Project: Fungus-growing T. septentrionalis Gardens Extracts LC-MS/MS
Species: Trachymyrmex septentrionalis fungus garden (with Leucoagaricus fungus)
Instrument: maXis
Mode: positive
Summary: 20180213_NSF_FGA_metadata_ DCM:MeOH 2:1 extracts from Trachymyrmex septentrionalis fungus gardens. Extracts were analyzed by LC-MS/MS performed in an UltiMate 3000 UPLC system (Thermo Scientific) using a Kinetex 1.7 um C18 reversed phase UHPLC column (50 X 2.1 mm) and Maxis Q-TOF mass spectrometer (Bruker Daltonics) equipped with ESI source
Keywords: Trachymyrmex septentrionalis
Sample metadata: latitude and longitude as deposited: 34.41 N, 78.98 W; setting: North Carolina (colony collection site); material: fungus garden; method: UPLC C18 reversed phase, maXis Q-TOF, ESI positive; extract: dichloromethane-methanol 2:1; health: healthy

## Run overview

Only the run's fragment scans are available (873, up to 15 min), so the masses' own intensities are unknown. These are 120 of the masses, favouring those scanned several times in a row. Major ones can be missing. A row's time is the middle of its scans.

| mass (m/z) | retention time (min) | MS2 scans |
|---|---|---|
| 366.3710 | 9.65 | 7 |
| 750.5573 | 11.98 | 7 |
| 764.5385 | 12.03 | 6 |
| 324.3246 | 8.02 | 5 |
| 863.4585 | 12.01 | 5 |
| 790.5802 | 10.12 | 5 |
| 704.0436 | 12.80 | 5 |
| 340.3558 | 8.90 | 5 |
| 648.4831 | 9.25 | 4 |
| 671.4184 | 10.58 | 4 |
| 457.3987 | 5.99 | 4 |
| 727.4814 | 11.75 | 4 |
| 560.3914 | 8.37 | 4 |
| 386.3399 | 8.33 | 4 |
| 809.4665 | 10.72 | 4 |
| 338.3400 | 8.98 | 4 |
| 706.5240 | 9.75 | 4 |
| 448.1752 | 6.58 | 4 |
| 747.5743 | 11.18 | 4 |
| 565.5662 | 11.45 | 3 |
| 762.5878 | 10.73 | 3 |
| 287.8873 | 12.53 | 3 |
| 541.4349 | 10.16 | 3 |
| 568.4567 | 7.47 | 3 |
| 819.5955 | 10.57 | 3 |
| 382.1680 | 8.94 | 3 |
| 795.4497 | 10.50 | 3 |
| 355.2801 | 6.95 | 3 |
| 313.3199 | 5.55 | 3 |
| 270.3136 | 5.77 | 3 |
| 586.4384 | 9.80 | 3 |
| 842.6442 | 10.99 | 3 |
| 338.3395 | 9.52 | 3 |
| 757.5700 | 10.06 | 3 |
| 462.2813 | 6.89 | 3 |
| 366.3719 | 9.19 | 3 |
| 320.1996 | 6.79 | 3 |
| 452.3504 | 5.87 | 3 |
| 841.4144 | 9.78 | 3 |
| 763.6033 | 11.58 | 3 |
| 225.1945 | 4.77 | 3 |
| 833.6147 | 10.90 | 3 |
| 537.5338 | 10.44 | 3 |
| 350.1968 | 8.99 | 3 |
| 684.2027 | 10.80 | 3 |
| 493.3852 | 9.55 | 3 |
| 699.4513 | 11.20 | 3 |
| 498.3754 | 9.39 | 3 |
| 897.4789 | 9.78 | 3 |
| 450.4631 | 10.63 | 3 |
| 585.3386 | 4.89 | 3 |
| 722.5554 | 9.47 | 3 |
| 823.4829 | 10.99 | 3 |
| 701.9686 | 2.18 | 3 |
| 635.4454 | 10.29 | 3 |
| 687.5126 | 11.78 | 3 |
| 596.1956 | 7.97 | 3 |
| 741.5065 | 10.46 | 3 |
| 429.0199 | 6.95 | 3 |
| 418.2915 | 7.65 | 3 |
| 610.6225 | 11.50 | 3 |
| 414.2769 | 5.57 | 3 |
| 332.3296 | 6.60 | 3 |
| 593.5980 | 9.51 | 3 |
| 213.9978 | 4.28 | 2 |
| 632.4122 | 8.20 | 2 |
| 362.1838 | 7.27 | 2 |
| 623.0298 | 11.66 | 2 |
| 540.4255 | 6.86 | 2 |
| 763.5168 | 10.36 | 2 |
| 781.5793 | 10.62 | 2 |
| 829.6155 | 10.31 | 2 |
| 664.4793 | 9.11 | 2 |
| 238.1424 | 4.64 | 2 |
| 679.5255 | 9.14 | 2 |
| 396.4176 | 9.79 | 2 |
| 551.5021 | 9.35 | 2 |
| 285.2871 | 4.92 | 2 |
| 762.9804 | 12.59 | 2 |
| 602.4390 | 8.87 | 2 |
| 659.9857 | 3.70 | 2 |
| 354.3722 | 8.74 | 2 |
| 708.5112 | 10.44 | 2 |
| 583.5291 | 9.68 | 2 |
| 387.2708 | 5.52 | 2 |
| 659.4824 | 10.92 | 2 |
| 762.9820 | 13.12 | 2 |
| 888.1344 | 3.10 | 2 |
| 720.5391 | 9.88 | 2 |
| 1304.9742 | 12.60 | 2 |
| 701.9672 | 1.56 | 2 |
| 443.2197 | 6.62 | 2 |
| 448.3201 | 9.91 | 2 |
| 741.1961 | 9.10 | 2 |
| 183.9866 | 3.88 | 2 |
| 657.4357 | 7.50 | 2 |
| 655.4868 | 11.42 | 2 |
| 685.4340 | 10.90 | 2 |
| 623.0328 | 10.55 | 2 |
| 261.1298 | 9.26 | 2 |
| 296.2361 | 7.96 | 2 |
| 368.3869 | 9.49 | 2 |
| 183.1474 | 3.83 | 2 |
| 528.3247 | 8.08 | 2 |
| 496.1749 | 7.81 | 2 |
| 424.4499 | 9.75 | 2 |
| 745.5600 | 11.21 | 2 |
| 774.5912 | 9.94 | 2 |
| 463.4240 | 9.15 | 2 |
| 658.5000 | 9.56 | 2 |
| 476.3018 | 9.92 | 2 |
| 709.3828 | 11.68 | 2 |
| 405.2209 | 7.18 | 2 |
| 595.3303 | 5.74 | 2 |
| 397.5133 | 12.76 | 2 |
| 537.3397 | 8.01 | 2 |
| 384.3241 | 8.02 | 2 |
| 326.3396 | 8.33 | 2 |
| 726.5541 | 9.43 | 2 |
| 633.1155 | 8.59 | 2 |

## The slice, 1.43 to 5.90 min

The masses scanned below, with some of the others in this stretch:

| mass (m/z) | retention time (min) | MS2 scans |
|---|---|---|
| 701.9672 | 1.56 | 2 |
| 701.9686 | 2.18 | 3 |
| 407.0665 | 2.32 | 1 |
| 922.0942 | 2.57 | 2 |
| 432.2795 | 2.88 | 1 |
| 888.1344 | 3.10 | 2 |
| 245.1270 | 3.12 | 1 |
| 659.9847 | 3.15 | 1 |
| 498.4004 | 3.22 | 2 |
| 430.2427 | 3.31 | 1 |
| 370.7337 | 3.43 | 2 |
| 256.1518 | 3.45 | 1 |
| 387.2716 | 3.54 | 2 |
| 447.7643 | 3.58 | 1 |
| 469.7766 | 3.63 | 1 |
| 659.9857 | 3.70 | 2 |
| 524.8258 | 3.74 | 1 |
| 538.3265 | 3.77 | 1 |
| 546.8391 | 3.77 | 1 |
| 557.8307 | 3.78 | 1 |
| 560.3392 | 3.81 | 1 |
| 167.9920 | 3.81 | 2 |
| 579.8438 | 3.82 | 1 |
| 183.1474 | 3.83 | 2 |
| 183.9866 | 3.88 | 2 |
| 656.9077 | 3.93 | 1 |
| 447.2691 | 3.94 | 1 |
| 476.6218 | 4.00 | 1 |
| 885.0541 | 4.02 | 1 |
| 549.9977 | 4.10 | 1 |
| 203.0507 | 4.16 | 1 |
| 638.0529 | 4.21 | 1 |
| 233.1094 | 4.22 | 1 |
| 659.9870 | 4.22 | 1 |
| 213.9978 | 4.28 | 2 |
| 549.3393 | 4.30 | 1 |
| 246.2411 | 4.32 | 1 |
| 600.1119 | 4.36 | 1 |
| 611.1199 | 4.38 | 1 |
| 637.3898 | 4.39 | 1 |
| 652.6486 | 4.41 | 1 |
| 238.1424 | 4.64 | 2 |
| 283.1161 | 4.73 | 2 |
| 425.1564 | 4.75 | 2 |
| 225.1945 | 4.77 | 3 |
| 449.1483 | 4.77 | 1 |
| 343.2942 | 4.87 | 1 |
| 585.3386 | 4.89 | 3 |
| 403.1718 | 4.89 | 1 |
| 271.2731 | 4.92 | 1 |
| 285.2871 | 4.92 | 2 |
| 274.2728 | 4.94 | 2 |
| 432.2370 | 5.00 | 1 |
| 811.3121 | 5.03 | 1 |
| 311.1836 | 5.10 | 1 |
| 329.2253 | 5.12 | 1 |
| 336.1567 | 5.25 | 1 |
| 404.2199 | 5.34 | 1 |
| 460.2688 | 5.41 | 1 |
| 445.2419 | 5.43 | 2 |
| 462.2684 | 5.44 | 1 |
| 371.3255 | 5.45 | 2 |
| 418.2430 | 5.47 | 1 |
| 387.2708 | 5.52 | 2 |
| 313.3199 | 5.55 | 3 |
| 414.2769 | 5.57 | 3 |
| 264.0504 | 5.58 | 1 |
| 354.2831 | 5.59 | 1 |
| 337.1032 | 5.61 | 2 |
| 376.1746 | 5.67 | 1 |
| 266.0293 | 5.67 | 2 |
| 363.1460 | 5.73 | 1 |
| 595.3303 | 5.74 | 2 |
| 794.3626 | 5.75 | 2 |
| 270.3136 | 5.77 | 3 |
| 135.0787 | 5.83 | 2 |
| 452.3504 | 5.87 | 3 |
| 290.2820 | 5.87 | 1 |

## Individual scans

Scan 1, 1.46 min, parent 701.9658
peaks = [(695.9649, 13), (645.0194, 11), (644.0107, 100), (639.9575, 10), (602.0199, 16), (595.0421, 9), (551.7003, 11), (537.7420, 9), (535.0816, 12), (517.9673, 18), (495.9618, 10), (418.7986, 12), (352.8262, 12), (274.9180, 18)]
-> Tentative formulas, best first: C20H23BrFKNO18+, score 1.00. The first would be C20H23BrFNO18 as [M+K]+. Assuming C20H23BrFKNO18+: peaks explained: 644.0107 C20H23BrNO18+, 602.0199 C19H22BrFNO15+.

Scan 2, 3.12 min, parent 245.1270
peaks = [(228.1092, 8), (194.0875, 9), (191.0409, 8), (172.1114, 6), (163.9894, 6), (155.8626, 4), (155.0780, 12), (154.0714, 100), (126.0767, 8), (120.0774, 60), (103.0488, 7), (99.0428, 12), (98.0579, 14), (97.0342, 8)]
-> Ion formula C14H17N2O2+; adduct and structure open. This scan alone may not settle the call. Some main peaks are unassigned, so the spectrum may be mixed.

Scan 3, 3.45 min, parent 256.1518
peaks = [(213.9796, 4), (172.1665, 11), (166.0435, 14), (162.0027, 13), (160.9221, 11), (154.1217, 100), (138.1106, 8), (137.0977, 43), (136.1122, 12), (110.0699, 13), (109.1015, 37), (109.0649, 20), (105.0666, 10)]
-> Tentative composition C13H22NO4+. This scan alone may not settle the call. Estimated probability 0.78.
Peak assignments:
- 109.0649: C7H9O+
- 109.1015: C8H13+
- 136.1122: C9H14N+
- 154.1217: C9H16NO+

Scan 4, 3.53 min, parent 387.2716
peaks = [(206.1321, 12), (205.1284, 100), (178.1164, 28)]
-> Tentative composition C20H36N4NaO2+. This scan alone may not settle the call. Some main peaks are unassigned, so the spectrum may be mixed.

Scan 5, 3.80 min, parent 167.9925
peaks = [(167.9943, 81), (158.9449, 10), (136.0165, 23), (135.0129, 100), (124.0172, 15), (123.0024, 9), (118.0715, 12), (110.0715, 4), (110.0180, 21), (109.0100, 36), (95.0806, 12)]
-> [M+H]+ of C7H5NS2, probably 2-Mercaptobenzothiazole, Sc1nc2ccccc2s1. This scan alone may not settle the call. Estimated probability 0.86.
Possible structures for C7H5NS2 [M+H]+ (probability):
- 2-Mercaptobenzothiazole, Sc1nc2ccccc2s1, p=0.86
- something else, p=0.14
Peak assignments:
- 109.0100: C6H5S+ loss of CHNS
- 110.0180: C6H6S+•
- 135.0129: C7H5NS+•
- 167.9943: C7H6NS2+ precursor

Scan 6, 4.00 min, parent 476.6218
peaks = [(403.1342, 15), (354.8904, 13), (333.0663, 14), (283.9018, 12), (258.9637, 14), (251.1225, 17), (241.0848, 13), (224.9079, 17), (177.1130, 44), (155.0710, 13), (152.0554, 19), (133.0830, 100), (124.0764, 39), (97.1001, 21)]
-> By mass alone: 155.0710 C8H11O3+, 97.1001 C7H13+.

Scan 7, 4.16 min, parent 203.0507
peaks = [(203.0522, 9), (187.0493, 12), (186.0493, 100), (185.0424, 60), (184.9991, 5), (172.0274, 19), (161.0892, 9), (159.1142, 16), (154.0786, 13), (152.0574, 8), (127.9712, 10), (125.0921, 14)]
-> [M+H]+ of C12H10OS, probably Diphenylsulfoxide, [O-][S+](c1ccccc1)c1ccccc1. Estimated probability 0.80.
Possible structures for C12H10OS [M+H]+ (probability):
- Diphenylsulfoxide, [O-][S+](c1ccccc1)c1ccccc1, p=0.80
- something else, p=0.20
Peak assignments:
- 154.0786: C12H10+•
- 185.0424: C12H9S+ loss of H2O
- 186.0493: C12H10S+•
- 203.0522: C12H11OS+ precursor

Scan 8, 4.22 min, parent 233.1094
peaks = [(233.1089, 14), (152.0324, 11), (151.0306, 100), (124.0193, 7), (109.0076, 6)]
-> Ion formula C13H17N2S+; adduct and structure open. This scan alone may not settle the call. Some main peaks are unassigned, so the spectrum may be mixed.

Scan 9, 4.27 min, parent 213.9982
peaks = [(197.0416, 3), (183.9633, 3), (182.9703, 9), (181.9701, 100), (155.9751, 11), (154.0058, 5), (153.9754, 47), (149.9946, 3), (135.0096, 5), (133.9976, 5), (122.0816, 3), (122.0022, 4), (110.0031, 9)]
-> Reads as inorganic or metal-containing ion. This scan alone may not settle the call. Estimated probability 0.56.

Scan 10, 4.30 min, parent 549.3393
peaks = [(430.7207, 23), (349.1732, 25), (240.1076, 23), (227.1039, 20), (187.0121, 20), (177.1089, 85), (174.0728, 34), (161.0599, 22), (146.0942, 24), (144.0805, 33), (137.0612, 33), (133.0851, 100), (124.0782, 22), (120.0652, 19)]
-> By mass alone: 144.0805 C10H10N+, 120.0652 C4H10NO3+.

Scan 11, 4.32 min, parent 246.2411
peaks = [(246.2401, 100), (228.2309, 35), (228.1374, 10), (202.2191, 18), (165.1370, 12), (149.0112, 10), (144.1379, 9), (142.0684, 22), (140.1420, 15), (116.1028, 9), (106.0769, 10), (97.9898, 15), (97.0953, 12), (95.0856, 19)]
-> Mass differences fit H2O to 228.2309.

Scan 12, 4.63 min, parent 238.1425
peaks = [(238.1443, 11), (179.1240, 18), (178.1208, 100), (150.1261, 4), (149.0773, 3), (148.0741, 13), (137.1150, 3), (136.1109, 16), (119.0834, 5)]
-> Ion formula C13H20NO3+; adduct and structure open. This scan alone may not settle the call. Some main peaks are unassigned, so the spectrum may be mixed.

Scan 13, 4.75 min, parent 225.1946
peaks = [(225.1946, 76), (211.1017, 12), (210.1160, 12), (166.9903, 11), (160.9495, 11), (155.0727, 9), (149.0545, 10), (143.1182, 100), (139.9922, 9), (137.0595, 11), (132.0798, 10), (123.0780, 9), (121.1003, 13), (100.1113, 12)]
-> [M+H]+ of C13H24N2O, probably Dicyclohexylurea, O=C(NC1CCCCC1)NC1CCCCC1. Estimated probability 0.84.
Possible structures for C13H24N2O [M+H]+ (probability):
- Dicyclohexylurea, O=C(NC1CCCCC1)NC1CCCCC1, p=0.84
- something else, p=0.16
Peak assignments:
- 100.1113: C6H14N+
- 121.1003: C9H13+
- 143.1182: C7H15N2O+ loss of C6H10
- 225.1946: C13H25N2O+ precursor

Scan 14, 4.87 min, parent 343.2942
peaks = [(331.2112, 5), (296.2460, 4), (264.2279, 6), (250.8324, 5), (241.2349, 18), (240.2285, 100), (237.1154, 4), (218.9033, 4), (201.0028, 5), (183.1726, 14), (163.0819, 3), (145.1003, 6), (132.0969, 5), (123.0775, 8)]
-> Ion formula C19H39N2O3+; adduct and structure open. This scan alone may not settle the call. Some main peaks are unassigned, so the spectrum may be mixed.

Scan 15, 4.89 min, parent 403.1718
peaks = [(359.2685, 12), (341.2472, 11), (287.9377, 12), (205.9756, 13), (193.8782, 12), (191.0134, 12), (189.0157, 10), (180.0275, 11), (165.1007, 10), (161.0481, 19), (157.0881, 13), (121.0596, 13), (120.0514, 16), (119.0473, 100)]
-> Tentative composition C22H27O7+. This scan alone may not settle the call. Some main peaks are unassigned, so the spectrum may be mixed.

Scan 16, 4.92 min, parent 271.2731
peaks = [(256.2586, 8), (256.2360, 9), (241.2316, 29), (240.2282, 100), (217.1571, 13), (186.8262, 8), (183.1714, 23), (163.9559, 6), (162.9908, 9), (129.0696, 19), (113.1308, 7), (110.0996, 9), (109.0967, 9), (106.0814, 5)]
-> Ion formula C16H35N2O+; adduct and structure open. This scan alone may not settle the call. Some main peaks are unassigned, so the spectrum may be mixed.

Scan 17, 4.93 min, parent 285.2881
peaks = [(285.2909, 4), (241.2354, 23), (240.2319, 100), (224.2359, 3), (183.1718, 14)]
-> Tentative composition C17H37N2O+. This scan alone may not settle the call. Estimated probability 0.76.
Peak assignments:
- 240.2319: C15H30NO+ loss of C2H7N
- 285.2909: C17H37N2O+ precursor

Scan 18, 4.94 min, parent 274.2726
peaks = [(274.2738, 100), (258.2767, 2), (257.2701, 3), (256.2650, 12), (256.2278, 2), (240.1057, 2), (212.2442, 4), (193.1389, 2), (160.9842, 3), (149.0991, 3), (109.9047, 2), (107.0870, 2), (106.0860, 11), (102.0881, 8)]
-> Ion formula C16H36NO2+; adduct and structure open.

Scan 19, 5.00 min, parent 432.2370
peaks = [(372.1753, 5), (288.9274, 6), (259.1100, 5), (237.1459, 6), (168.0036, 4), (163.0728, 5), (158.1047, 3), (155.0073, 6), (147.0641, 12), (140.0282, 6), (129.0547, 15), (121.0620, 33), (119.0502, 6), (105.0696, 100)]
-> Tentative composition C24H34NO6+. This scan alone may not settle the call. Estimated probability 0.71.
Peak assignments:
- 105.0696: C8H9+
- 119.0502: C8H7O+
- 129.0547: C6H9O3+
- 147.0641: C6H11O4+

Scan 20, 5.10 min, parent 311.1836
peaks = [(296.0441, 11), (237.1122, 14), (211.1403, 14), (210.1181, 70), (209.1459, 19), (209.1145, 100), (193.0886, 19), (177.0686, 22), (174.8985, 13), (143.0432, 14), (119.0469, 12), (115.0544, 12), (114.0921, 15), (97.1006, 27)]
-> Ion formula C17H27O5+; adduct and structure open. This scan alone may not settle the call. Some main peaks are unassigned, so the spectrum may be mixed.

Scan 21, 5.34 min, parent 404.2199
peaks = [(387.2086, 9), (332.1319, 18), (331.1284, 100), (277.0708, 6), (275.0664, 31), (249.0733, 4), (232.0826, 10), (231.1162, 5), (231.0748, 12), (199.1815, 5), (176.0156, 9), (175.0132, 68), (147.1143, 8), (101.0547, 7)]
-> Tentative composition C21H30N3O5+. This scan alone may not settle the call. Estimated probability 0.74.
Peak assignments:
- 199.1815: C11H23N2O+
- 231.0748: C12H11N2O3+
- 231.1162: C18H15+
- 275.0664: C13H11N2O5+
- 331.1284: C17H19N2O5+ loss of C4H11N

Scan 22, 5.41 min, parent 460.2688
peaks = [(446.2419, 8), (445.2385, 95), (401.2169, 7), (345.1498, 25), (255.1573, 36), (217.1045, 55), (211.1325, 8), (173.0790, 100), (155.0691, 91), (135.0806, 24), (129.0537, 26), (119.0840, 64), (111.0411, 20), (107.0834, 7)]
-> Ion formula C26H38NO6+; adduct and structure open. This scan alone may not settle the call. Some main peaks are unassigned, so the spectrum may be mixed.

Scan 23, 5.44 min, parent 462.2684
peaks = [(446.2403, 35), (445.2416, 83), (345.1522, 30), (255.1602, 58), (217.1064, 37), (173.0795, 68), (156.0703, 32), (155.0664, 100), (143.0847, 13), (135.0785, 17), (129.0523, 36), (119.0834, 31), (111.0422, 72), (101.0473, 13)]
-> Mass differences fit NH3 to 445.2416.

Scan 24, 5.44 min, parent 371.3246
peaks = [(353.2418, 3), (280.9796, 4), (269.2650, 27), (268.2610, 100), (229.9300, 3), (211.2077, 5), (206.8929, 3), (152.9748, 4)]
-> Tentative composition C21H43N2O3+. This scan alone may not settle the call.

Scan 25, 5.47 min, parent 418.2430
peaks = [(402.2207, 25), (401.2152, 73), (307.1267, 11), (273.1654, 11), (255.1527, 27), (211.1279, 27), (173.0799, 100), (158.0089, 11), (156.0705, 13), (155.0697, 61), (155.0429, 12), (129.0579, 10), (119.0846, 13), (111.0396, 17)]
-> Tentative composition C20H36NO8+. Estimated probability 0.58.
Peak assignments:
- 119.0846: C9H11+
- 129.0579: C9H7N+•
- 155.0697: C8H11O3+
- 158.0089: C5H4NO5+
- 173.0799: C8H13O4+
- 401.2152: C20H33O8+ loss of NH3

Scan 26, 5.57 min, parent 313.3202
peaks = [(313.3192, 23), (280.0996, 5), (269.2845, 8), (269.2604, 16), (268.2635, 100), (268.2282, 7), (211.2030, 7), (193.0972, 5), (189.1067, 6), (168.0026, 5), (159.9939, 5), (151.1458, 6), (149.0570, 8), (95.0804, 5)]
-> Ion C19H41N2O+, likely [M+H]+ of C19H40N2O; structure open. This scan alone may not settle the call. Estimated probability 0.85.
Peak assignments:
- 268.2635: C17H34NO+ loss of C2H7N
- 269.2604: C16H33N2O+ loss of C3H8
- 269.2845: C18H37O+ loss of CH4N2
- 313.3192: C19H41N2O+ precursor

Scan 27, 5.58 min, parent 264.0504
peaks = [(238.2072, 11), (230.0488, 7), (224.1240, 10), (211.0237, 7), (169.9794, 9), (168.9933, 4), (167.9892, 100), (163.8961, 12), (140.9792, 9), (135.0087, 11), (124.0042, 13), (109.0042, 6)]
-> Ion C13H14NOS2+, likely [M+H]+ of C13H13NOS2; structure open. Estimated probability 0.76.
Possible structures for C13H13NOS2 [M+H]+ (probability):
- 2-(1,3-benzothiazol-2-ylsulfanyl)cyclohexan-1-one, O=C1CCCCC1Sc1nc2ccccc2s1, p=0.46
- something else, p=0.54
Peak assignments:
- 211.0237: C10H11OS2+ loss of C3H3N

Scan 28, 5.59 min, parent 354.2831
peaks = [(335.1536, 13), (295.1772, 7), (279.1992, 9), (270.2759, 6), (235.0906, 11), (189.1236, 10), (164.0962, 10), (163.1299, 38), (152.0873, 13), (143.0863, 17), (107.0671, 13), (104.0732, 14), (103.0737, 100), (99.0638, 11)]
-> Tentative composition C17H40NO6+. This scan alone may not settle the call. Some main peaks are unassigned, so the spectrum may be mixed.

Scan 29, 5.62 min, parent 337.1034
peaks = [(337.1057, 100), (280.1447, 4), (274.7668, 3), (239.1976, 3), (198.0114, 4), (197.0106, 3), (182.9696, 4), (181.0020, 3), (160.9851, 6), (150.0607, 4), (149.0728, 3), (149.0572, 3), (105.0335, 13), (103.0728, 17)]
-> Tentative composition C18H18NaO5+. This scan alone may not settle the call.

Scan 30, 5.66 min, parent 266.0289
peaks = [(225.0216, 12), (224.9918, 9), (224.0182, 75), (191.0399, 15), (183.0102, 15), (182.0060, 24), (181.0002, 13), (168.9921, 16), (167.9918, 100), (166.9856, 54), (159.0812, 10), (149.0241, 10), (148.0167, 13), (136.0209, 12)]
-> Tentative composition C12H12NO2S2+. The call may need more than this one scan.

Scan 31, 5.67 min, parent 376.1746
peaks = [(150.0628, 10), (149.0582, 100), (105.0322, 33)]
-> Ion formula C20H26NO6+; adduct and structure open. This scan alone may not settle the call.

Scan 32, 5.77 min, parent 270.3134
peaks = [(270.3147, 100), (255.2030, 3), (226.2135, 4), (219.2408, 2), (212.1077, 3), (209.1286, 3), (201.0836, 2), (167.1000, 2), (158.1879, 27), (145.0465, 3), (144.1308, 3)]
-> Ion formula C18H40N+; adduct and structure open. This scan alone may not settle the call.

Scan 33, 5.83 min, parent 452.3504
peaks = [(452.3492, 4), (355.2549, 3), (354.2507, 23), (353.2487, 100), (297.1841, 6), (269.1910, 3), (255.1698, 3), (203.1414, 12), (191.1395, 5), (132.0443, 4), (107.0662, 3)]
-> Tentative composition C30H46NO2+. This scan alone may not settle the call. Estimated probability 0.77.
Peak assignments:
- 297.1841: C20H25O2+
- 353.2487: C24H33O2+ loss of C6H13N
- 452.3492: C30H46NO2+ precursor

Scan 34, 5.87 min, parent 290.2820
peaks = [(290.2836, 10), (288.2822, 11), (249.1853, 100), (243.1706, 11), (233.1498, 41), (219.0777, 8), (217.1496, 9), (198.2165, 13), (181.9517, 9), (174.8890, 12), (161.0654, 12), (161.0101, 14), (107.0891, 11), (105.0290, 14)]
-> Tentative composition C20H36N+. This scan alone may not settle the call. Some main peaks are unassigned, so the spectrum may be mixed.

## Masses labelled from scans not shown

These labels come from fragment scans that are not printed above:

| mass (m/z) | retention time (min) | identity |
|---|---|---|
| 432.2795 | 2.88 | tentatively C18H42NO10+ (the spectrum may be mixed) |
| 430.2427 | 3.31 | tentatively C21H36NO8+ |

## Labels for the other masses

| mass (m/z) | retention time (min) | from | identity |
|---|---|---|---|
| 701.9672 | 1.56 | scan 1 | no label |
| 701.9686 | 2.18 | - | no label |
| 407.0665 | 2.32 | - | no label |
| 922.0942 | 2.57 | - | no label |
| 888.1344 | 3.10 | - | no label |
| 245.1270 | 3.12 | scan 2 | probably C14H17N2O2+ (the spectrum may be mixed) |
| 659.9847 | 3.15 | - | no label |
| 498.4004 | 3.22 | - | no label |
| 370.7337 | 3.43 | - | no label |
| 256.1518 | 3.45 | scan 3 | tentatively C13H22NO4+ |
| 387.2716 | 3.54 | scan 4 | tentatively C20H36N4NaO2+ (the spectrum may be mixed) |
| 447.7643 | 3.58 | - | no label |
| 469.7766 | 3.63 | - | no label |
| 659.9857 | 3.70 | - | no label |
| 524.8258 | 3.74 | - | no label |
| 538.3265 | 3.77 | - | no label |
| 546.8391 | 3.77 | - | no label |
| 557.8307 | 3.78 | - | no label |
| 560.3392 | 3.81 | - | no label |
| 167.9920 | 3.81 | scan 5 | likely 2-Mercaptobenzothiazole, C7H5NS2 [M+H]+, usually a lab contaminant |
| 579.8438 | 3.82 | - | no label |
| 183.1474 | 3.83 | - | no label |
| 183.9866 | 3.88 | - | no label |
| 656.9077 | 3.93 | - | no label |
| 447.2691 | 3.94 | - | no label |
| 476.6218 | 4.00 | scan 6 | no label |
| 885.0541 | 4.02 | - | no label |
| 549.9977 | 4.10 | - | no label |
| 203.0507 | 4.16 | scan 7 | likely Diphenylsulfoxide, C12H10OS [M+H]+, usually a lab contaminant |
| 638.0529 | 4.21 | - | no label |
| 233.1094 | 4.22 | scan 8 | probably C13H17N2S+ (the spectrum may be mixed) |
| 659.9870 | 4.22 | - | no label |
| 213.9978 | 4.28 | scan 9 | probably an inorganic or metal-containing ion |
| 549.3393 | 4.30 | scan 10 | no label |
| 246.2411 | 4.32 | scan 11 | no label |
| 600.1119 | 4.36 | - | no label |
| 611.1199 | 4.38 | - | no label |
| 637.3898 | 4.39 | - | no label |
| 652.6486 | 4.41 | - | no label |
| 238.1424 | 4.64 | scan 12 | probably C13H20NO3+ (the spectrum may be mixed) |
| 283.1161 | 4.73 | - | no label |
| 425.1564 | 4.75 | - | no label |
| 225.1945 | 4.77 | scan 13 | likely Dicyclohexylurea, C13H24N2O [M+H]+, usually a lab contaminant |
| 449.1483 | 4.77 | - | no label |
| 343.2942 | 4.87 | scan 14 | probably C19H39N2O3+ (the spectrum may be mixed) |
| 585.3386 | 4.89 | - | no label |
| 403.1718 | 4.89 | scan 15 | tentatively C22H27O7+ (the spectrum may be mixed) |
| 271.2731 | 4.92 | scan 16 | probably C16H35N2O+ (the spectrum may be mixed) |
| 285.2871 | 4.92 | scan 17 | tentatively C17H37N2O+ |
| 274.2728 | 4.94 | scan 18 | probably C16H36NO2+ |
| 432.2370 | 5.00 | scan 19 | tentatively C24H34NO6+ |
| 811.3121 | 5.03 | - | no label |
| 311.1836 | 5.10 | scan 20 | probably C17H27O5+ (the spectrum may be mixed) |
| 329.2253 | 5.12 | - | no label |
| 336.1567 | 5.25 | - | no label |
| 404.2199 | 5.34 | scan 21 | tentatively C21H30N3O5+ |
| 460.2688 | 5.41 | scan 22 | probably C26H38NO6+ (the spectrum may be mixed) |
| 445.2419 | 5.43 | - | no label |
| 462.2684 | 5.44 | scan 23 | no label |
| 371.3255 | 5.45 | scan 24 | tentatively C21H43N2O3+ |
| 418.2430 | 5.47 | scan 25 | tentatively C20H36NO8+ |
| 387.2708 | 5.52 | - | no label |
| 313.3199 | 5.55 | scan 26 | probably C19H40N2O [M+H]+ |
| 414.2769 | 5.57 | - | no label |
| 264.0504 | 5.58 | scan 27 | probably C13H13NOS2 [M+H]+ |
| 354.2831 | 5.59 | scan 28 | tentatively C17H40NO6+ (the spectrum may be mixed) |
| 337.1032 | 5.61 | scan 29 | tentatively C18H18NaO5+ |
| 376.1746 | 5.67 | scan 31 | probably C20H26NO6+ |
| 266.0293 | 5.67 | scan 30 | tentatively C12H12NO2S2+ |
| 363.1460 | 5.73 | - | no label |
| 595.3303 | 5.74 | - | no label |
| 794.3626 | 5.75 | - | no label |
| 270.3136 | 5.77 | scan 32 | probably C18H40N+ |
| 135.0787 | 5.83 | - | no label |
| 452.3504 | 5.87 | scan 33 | tentatively C30H46NO2+ |
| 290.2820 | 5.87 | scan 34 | tentatively C20H36N+ (the spectrum may be mixed) |